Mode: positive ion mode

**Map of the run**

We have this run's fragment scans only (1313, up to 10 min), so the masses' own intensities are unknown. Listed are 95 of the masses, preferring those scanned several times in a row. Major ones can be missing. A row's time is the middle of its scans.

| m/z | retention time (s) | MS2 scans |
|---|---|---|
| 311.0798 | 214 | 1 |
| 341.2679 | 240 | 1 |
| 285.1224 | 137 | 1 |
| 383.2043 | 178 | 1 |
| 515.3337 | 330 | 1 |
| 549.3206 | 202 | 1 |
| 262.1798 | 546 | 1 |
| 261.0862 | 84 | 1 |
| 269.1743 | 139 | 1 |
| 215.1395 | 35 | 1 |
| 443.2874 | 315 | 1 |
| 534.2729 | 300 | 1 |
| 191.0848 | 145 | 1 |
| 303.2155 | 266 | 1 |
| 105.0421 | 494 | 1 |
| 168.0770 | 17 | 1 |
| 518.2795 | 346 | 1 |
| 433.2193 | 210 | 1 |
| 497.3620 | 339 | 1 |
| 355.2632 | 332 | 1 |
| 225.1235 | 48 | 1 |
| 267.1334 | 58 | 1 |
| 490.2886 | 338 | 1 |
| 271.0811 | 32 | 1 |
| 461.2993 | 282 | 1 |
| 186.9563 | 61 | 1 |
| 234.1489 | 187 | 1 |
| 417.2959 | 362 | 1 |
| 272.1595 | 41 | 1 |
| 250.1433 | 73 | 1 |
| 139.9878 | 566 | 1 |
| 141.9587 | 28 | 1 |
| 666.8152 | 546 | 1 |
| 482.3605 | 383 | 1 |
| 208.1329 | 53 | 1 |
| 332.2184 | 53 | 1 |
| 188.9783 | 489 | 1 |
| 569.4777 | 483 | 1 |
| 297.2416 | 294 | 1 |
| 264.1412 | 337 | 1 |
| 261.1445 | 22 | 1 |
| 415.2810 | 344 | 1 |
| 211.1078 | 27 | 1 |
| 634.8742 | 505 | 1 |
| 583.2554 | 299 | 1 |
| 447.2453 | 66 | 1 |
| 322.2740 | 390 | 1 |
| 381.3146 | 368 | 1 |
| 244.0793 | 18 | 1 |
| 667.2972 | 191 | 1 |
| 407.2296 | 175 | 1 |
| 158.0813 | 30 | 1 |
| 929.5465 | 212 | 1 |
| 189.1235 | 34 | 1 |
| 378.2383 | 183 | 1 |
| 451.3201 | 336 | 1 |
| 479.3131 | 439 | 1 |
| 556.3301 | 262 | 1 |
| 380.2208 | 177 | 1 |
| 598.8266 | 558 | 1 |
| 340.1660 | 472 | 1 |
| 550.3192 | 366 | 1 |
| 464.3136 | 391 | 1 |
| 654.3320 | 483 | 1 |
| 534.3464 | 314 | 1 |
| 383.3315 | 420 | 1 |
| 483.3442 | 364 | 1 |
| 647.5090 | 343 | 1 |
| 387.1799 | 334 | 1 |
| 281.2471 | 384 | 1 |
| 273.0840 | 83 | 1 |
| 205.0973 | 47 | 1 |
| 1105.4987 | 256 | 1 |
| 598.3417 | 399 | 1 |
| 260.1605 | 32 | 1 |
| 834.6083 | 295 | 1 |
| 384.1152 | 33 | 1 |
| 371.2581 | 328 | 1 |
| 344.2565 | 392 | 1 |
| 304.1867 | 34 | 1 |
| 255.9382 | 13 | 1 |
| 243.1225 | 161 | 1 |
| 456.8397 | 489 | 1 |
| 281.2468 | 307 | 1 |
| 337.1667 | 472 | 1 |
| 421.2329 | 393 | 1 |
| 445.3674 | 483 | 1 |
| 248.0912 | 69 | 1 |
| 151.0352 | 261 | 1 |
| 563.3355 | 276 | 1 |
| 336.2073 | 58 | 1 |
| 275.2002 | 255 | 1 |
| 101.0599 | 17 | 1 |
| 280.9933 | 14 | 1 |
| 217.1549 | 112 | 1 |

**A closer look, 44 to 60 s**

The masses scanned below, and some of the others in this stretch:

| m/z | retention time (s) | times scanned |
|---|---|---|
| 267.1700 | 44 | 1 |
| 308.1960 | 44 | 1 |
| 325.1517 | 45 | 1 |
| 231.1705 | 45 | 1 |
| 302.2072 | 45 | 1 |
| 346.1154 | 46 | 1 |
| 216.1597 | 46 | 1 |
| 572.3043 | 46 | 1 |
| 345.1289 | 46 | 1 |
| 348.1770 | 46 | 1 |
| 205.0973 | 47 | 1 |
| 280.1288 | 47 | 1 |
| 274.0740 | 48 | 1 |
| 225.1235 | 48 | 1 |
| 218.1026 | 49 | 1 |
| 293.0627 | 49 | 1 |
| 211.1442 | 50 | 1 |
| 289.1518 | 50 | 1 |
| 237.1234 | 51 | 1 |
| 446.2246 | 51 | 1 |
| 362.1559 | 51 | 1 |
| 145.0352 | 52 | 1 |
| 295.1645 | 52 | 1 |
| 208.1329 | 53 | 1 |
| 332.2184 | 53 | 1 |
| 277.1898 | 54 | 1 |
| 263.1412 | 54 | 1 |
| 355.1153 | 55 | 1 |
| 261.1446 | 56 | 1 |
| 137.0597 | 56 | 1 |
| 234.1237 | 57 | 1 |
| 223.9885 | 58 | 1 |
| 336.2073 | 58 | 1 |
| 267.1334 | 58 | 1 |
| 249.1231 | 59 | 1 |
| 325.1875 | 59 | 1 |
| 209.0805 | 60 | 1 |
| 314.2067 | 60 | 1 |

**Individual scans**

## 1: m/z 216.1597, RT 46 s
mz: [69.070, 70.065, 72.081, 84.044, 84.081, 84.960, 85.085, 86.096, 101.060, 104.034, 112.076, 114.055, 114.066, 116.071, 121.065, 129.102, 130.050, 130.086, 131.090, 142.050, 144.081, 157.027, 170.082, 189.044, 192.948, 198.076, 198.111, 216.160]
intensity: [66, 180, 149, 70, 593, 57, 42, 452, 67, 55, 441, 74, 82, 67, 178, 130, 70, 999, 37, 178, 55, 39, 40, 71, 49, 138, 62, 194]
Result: Composition C11H22NO3+; not identified further. (p = 0.98).
Assigned peaks:
69.070 C5H9+ (loss of C6H13NO3)
70.065 C4H8N+ (loss of C7H14O3)
72.081 C4H10N+ (loss of C7H12O3)
84.044 C4H6NO+ (loss of C7H16O2)
84.081 C5H10N+ (loss of C6H12O3)
86.096 C5H12N+ (loss of C6H10O3)
101.060 C5H9O2+ (loss of C6H13NO)
104.034 C3H6NO3+ (loss of C8H16)
112.076 C6H10NO+ (loss of C5H12O2)
114.055 C5H8NO2+ (loss of C6H14O)
116.071 C5H10NO2+ (loss of C6H12O)
121.065 C8H9O+
130.050 C5H8NO3+ (loss of C6H14)
130.086 C6H12NO2+ (loss of C5H10O)
216.160 C11H22NO3+ (precursor)

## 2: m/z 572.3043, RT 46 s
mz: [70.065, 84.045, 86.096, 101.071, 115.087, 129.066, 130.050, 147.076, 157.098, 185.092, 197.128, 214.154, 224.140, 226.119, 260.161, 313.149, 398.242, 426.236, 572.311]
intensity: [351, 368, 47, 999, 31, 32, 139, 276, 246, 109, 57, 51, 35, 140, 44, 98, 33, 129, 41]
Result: C24H42N7O9+; most likely C24H41N7O9 as [M+H]+. No structure assigned. (p = 0.95). Likely class: Polypeptides.
Assigned peaks:
70.065 C4H8N+
84.045 C4H6NO+
86.096 C5H12N+
101.071 C4H9N2O+
130.050 C5H8NO3+
147.076 C5H11N2O3+
157.098 C7H13N2O2+
185.092 C8H13N2O3+
197.128 C10H17N2O2+
214.154 C10H20N3O2+
226.119 C10H16N3O3+
572.311 C24H42N7O9+ (precursor)

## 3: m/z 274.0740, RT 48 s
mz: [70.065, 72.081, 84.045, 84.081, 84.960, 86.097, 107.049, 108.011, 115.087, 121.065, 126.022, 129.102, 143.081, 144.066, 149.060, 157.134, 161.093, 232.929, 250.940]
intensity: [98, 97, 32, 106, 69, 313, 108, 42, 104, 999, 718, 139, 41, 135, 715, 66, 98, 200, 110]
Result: C11H16NO5S+; most likely C11H15NO5S as [M+H]+. No structure assigned. (p = 0.99). Likely class: Fatty Acyls.
Structure candidates for C11H15NO5S [M+H]+, most likely first:
O=C(CCc1cccc(O)c1)NCCS(=O)(=O)O (in silico) (0.19)
something else (0.81)
Assigned peaks:
70.065 C4H8N+
72.081 C4H10N+
84.081 C5H10N+ (loss of C6H6O5S)
86.097 C5H12N+ (loss of C6H4O5S)
107.049 C7H7O+ (loss of C4H9NO4S)
108.011 C2H6NO2S+ (loss of C9H10O3)
121.065 C8H9O+ (loss of C3H7NO4S)
126.022 C2H8NO3S+ (loss of C9H8O2)
144.066 C6H10NO3+ (loss of C5H6O2S)
149.060 C9H9O2+ (loss of C2H7NO3S)

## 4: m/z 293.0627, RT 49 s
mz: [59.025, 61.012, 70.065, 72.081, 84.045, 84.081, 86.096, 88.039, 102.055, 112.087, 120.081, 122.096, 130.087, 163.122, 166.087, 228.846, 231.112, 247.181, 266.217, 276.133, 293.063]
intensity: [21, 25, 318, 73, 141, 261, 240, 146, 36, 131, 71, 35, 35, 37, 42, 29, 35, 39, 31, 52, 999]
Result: Low-mass fragments fit 102.055 C4H8NO2+, 88.039 C3H6NO2+, 86.096 C5H12N+, 84.081 C5H10N+, 84.045 C4H6NO+, 72.081 C4H10N+, 70.065 C4H8N+. Formula candidates: C10H17N2O4S2+ 0.10. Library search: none.

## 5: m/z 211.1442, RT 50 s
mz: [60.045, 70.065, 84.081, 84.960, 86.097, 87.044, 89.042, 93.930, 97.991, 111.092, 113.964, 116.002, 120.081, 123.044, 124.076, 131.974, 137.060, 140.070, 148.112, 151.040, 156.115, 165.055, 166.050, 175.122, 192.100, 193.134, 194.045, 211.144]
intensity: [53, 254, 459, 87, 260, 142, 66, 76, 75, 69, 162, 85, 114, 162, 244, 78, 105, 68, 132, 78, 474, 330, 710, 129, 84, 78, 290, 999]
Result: Ion formula probably C11H19N2O2+. (p = 0.82).
Assigned peaks:
60.045 C2H6NO+ (loss of C9H13NO)
70.065 C4H8N+ (loss of C7H11NO2)
84.081 C5H10N+ (loss of C6H9NO2)
86.097 C5H12N+ (loss of C6H7NO2)
87.044 C4H7O2+ (loss of C7H12N2)
111.092 C6H11N2+ (loss of C5H8O2)
120.081 C8H10N+ (loss of C3H9NO2)
123.044 C7H7O2+ (loss of C4H12N2)
124.076 C7H10NO+ (loss of C4H9NO)
137.060 C8H9O2+ (loss of C3H10N2)
140.070 C7H10NO2+ (loss of C4H9N)
148.112 C10H14N+ (loss of CH5NO2)
193.134 C11H17N2O+ (loss of H2O)
211.144 C11H19N2O2+ (precursor)

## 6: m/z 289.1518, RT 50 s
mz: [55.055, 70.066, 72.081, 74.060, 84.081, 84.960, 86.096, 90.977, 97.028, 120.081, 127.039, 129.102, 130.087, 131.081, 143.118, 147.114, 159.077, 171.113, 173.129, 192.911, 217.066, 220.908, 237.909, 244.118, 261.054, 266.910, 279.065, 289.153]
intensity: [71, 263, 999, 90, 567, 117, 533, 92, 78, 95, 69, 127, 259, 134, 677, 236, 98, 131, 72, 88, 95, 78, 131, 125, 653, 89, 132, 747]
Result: Likely COc1cc(CCC(=O)NCCCCN)ccc1O (C14H22N2O3, [M+Na]+). (p = 0.71). Likely class: Phenols. This ion alone may not settle the call.
Assigned peaks:
55.055 C4H7+
70.066 C4H8N+
72.081 C4H10N+ (piece *CCCCN)
74.060 C3H8NO+
84.081 C5H10N+
86.096 C5H12N+
97.028 C5H5O2+ (loss of C9H17N2NaO)
120.081 C8H10N+ (loss of C6H12NNaO3)
127.039 C6H7O3+ (loss of C8H15N2Na)
129.102 C6H13N2O+ (piece *CC(=O)NCCCCN)
130.087 C6H12NO2+ (loss of C8H10NNaO)
131.081 C5H11N2O2+ (loss of C9H11NaO)
143.118 C7H15N2O+ (piece *CCC(=O)NCCCCN)
159.077 C6H11N2O3+ (loss of C8H11Na)
171.113 C8H15N2O2+ (loss of C6H7NaO)
244.118 C12H17N2NaO2+•
289.153 C14H22N2NaO3+ (precursor)

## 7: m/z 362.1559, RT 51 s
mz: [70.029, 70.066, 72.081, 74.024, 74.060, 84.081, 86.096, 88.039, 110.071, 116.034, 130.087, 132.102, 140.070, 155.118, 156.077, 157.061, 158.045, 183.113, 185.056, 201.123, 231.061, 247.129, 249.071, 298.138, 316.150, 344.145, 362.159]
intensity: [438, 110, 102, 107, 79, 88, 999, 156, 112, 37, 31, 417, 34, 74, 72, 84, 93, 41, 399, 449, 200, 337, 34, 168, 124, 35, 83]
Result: C14H24N3O8+; most likely C14H23N3O8 as [M+H]+. No structure assigned. (p = 0.98).
Structure candidates for C14H23N3O8 [M+H]+, most likely first:
Asp-Asp-Ile, CCC(C)C(NC(=O)C(CC(=O)O)NC(=O)C(N)CC(=O)O)C(=O)O (0.12)
Asp-Asp-Leu, CC(C)CC(NC(=O)C(CC(=O)O)NC(=O)C(N)CC(=O)O)C(=O)O (0.11)
something else (0.77)
Assigned peaks:
70.029 C3H4NO+
70.066 C4H8N+
72.081 C4H10N+
74.024 C2H4NO2+
74.060 C3H8NO+
84.081 C5H10N+
86.096 C5H12N+
88.039 C3H6NO2+
110.071 C5H8N3+
132.102 C6H14NO2+
155.118 C8H15N2O+
156.077 C6H10N3O2+
157.061 C6H9N2O3+
158.045 C6H8NO4+
183.113 C9H15N2O2+ (loss of C5H9NO6)
185.056 C7H9N2O4+ (loss of C7H15NO4)
201.123 C9H17N2O3+ (loss of C5H7NO5)
231.061 C8H11N2O6+ (loss of C6H13NO2)
247.129 C10H19N2O5+ (loss of C4H5NO3)
316.150 C13H22N3O6+ (loss of CH2O2)
362.159 C14H24N3O8+ (precursor)

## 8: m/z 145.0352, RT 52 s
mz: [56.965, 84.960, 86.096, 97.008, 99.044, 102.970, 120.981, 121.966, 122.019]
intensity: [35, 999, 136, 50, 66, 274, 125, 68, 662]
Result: Low-mass fragments fit 99.044 C5H7O2+. Formula: undetermined. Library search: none.

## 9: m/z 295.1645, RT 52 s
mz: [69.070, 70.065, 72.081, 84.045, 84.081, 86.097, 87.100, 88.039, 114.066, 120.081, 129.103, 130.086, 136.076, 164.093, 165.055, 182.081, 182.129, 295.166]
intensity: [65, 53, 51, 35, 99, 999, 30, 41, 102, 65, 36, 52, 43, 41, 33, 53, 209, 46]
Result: C15H23N2O4+; most likely C15H22N2O4 as [M+H]+. No structure assigned. (p = 0.96). Likely class: Carboxylic acids and derivatives.
Structure candidates for C15H22N2O4 [M+H]+, most likely first:
Ile-Tyr, CCC(C)C(N)C(=O)NC(Cc1ccc(O)cc1)C(=O)O (0.27)
H-Leu-Tyr-OH, CC(C)CC(N)C(=O)NC(Cc1ccc(O)cc1)C(=O)O (0.11)
something else (0.62)
Assigned peaks:
69.070 C5H9+
70.065 C4H8N+
72.081 C4H10N+
84.081 C5H10N+
86.097 C5H12N+
88.039 C3H6NO2+
120.081 C8H10N+ (loss of C7H13NO4)
130.086 C6H12NO2+ (loss of C9H11NO2)
136.076 C8H10NO+ (loss of C7H13NO3)
182.081 C9H12NO3+ (loss of C6H11NO)
295.166 C15H23N2O4+ (precursor)

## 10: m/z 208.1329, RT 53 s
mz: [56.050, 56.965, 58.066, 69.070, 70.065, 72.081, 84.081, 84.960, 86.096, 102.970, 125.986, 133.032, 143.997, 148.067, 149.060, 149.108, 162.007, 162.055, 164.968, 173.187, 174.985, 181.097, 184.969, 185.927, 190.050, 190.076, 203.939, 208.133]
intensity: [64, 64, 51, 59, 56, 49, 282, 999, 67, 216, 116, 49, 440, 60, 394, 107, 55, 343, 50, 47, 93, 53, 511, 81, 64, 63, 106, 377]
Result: Ion formula probably C12H18NO2+. This scan alone may not settle the call. Some main peaks are unassigned, so the spectrum may be mixed.

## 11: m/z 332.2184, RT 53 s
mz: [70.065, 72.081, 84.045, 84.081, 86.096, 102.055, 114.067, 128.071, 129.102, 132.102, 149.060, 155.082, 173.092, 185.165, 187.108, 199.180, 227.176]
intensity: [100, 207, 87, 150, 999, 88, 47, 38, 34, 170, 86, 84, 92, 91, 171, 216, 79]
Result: C15H30N3O5+; most likely C15H29N3O5 as [M+H]+. No structure assigned. This scan alone may not settle the call. (p = 0.81).
Structure candidates for C15H29N3O5 [M+H]+, most likely first:
Ile-Ile-Ser, CCC(C)C(N)C(=O)NC(C(=O)NC(CO)C(=O)O)C(C)CC (0.08)
Ile-Leu-Ser, CCC(C)C(N)C(=O)NC(CC(C)C)C(=O)NC(CO)C(=O)O (0.06)
Leu-Ile-Ser, CCC(C)C(NC(=O)C(N)CC(C)C)C(=O)NC(CO)C(=O)O (0.05)
Leu-Leu-Ser, CC(C)CC(N)C(=O)NC(CC(C)C)C(=O)NC(CO)C(=O)O (0.04)
something else (0.77)
Assigned peaks:
70.065 C4H8N+
72.081 C4H10N+
84.045 C4H6NO+
84.081 C5H10N+
86.096 C5H12N+
102.055 C4H8NO2+
114.067 C4H8N3O+
132.102 C6H14NO2+
149.060 C9H9O2+
155.082 C7H11N2O2+ (loss of C8H19NO3)
173.092 C7H13N2O3+ (loss of C8H17NO2)
185.165 C10H21N2O+ (loss of C5H9NO4)
187.108 C8H15N2O3+ (loss of C7H15NO2)
199.180 C11H23N2O+ (loss of C4H7NO4)
227.176 C12H23N2O2+ (loss of C3H7NO3)

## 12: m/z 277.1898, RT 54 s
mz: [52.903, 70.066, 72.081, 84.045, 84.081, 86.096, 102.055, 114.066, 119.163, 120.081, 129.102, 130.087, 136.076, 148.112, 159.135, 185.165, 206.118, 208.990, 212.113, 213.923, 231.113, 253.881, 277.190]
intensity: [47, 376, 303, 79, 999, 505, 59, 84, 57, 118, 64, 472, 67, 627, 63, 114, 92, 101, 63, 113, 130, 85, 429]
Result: Composition C16H25N2O2+; not identified further. (p = 0.99).
Assigned peaks:
70.066 C4H8N+
72.081 C4H10N+
84.045 C4H6NO+ (loss of C12H19NO)
84.081 C5H10N+ (loss of C11H15NO2)
86.096 C5H12N+ (loss of C11H13NO2)
102.055 C4H8NO2+ (loss of C12H17N)
120.081 C8H10N+ (loss of C8H15NO2)
129.102 C6H13N2O+ (loss of C10H12O)
130.087 C6H12NO2+ (loss of C10H13N)
136.076 C8H10NO+ (loss of C8H15NO)
148.112 C10H14N+ (loss of C6H11NO2)
185.165 C10H21N2O+ (loss of C6H4O)
206.118 C12H16NO2+ (loss of C4H9N)
277.190 C16H25N2O2+ (precursor)

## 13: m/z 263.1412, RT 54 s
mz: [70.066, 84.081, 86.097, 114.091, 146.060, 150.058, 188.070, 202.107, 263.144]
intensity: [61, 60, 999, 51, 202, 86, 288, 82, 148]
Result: C11H21N2O5+; most likely C11H20N2O5 as [M+H]+. No structure assigned. What was isolated is the M+2 isotope of that ion. (p = 0.72)

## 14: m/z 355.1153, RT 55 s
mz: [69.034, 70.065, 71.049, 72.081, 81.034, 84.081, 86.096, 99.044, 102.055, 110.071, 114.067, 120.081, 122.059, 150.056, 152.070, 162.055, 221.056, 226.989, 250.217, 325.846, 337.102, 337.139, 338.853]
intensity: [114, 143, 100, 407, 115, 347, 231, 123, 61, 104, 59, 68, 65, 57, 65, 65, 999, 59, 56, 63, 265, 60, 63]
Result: Low-mass fragments fit 120.081 C8H10N+, 110.071 C5H8N3+, 102.055 C4H8NO2+, 99.044 C5H7O2+, 86.096 C5H12N+, 84.081 C5H10N+, 81.034 C5H5O+, 72.081 C4H10N+, 71.049 C4H7O+, 70.065 C4H8N+, 69.034 C4H5O+. Formula candidates: C15H19N2O8+ 0.30; C16H15N6O4+ 0.13. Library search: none.

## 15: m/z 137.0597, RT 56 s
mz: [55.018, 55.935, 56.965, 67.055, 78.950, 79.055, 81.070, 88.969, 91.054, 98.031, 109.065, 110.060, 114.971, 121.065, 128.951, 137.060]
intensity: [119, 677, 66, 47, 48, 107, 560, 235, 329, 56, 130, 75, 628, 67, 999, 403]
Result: Composition C8H9O2+; not identified further.

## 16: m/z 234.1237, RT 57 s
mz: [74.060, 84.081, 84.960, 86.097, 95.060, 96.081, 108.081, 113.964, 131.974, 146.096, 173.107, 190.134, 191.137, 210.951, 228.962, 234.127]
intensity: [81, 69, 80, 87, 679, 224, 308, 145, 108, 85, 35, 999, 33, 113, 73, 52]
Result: Ion formula probably C12H16N3O2+. (p = 0.65).
Structure candidates for C12H15N3O2 [M+H]+, most likely first:
Cc1ccc(C)n1C(Cc1cnc[nH]1)C(=O)O (0.41)
Cc1cc(C(=O)O)c(C)n1CCc1cnc[nH]1 (0.09)
something else (0.50)
Assigned peaks:
74.060 C3H8NO+ (loss of C9H8N2O)
84.081 C5H10N+ (loss of C7H6N2O2)
86.097 C5H12N+ (loss of C7H4N2O2)
95.060 C5H7N2+ (loss of C7H9NO2)
96.081 C6H10N+ (loss of C6H6N2O2)
108.081 C7H10N+ (loss of C5H6N2O2)
146.096 C10H12N+ (loss of C2H4N2O2)
190.134 C11H16N3+ (loss of CO2)

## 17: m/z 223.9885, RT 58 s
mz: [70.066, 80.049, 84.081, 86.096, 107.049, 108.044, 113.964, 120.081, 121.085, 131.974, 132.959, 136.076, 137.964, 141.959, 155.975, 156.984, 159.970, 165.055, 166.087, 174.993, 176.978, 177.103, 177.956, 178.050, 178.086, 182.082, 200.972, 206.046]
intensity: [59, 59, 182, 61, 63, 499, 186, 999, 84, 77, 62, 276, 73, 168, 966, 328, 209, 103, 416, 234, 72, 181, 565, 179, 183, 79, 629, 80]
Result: Likely inorganic or metal-containing ion. This scan alone may not settle the call. (p = 0.78)

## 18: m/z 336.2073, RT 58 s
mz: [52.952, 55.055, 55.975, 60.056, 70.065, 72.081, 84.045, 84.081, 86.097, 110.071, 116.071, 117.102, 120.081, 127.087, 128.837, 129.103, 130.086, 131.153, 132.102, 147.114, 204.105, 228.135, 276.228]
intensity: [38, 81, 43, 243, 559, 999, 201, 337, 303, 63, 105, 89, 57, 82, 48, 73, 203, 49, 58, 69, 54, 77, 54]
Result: Formula candidates: C21H26N3O+ 0.52. The first would be C21H25N3O as [M+H]+. Assuming C21H26N3O+: assigned product ions: 129.103 C6H13N2O+, 127.087 C6H11N2O+, 120.081 C8H10N+, 117.102 C5H13N2O+, 110.071 C5H8N3+, 86.097 C5H12N+, 84.081 C5H10N+, 84.045 C4H6NO+, 72.081 C4H10N+, 70.065 C4H8N+, 55.055 C4H7+. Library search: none.

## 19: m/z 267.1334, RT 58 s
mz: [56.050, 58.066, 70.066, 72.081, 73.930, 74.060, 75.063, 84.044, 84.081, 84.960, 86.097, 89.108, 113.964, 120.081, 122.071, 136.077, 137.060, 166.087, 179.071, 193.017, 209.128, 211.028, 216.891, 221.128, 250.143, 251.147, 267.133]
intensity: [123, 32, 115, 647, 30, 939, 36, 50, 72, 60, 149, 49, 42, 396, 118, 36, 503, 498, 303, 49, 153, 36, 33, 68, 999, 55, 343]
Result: Likely H-Thr-Phe-OH, CC(O)C(N)C(=O)NC(Cc1ccccc1)C(=O)O or a close isomer (C13H18N2O4, [M+H]+). (p = 0.80). Likely class: Carboxylic acids and derivatives.
Assigned peaks:
56.050 C3H6N+
70.066 C4H8N+ (loss of C9H11NO4)
72.081 C4H10N+ (loss of C9H9NO4)
74.060 C3H8NO+ (loss of C10H11NO3)
84.044 C4H6NO+ (loss of C9H13NO3)
84.081 C5H10N+ (loss of C8H9NO4)
86.097 C5H12N+ (loss of C8H7NO4)
89.108 C4H13N2+ (loss of C9H6O4)
120.081 C8H10N+ (loss of C5H9NO4)
137.060 C8H9O2+ (loss of C5H10N2O2)
166.087 C9H12NO2+ (loss of C4H7NO2)
179.071 C10H11O3+ (loss of C3H8N2O)
209.128 C11H17N2O2+ (loss of C2H2O2)
221.128 C12H17N2O2+ (loss of CH2O2)
267.133 C13H19N2O4+ (precursor)

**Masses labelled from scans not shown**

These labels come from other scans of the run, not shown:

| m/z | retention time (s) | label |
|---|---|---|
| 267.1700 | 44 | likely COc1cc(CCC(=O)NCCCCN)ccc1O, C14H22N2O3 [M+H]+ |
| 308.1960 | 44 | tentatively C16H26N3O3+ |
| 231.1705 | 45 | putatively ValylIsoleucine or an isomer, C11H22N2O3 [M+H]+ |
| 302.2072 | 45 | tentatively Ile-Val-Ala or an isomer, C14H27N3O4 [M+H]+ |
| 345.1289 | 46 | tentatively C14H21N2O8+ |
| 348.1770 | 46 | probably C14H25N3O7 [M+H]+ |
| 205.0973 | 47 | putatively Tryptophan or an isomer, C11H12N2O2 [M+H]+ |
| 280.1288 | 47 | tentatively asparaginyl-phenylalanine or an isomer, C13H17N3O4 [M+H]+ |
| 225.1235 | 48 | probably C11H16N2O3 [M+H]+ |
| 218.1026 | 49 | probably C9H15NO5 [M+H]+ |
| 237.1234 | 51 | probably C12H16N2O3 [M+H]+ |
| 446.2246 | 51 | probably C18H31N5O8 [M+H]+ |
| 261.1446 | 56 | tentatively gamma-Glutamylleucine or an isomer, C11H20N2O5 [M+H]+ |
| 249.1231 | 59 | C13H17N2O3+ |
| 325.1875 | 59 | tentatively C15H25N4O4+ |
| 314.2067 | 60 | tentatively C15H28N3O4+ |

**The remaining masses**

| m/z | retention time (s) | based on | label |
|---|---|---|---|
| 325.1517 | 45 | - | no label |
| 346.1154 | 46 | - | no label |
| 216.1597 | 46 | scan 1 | C11H22NO3+ |
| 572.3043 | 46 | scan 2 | probably C24H41N7O9 [M+H]+ |
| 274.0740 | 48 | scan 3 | probably C11H15NO5S [M+H]+ |
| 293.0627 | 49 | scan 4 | no label |
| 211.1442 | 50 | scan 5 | tentatively C11H19N2O2+ |
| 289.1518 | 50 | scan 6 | likely COc1cc(CCC(=O)NCCCCN)ccc1O, C14H22N2O3 [M+Na]+ |
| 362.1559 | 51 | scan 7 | probably C14H23N3O8 [M+H]+ |
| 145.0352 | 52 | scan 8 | no label |
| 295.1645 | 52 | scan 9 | probably C15H22N2O4 [M+H]+ |
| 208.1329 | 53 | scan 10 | tentatively C12H18NO2+ (the spectrum may be mixed) |
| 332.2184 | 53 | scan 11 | probably C15H29N3O5 [M+H]+ |
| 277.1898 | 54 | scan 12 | C16H25N2O2+ |
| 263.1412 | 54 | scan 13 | perhaps an isotope peak of C11H21N2O5+ |
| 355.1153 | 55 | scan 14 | no label |
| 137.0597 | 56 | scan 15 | probably C8H9O2+ |
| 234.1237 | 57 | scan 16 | tentatively C12H16N3O2+ |
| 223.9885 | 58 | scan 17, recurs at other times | probably an inorganic or metal-containing ion (perhaps background, or a peak's tail) |
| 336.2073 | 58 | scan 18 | no label |
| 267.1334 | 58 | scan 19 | likely H-Thr-Phe-OH or an isomer, C13H18N2O4 [M+H]+ |
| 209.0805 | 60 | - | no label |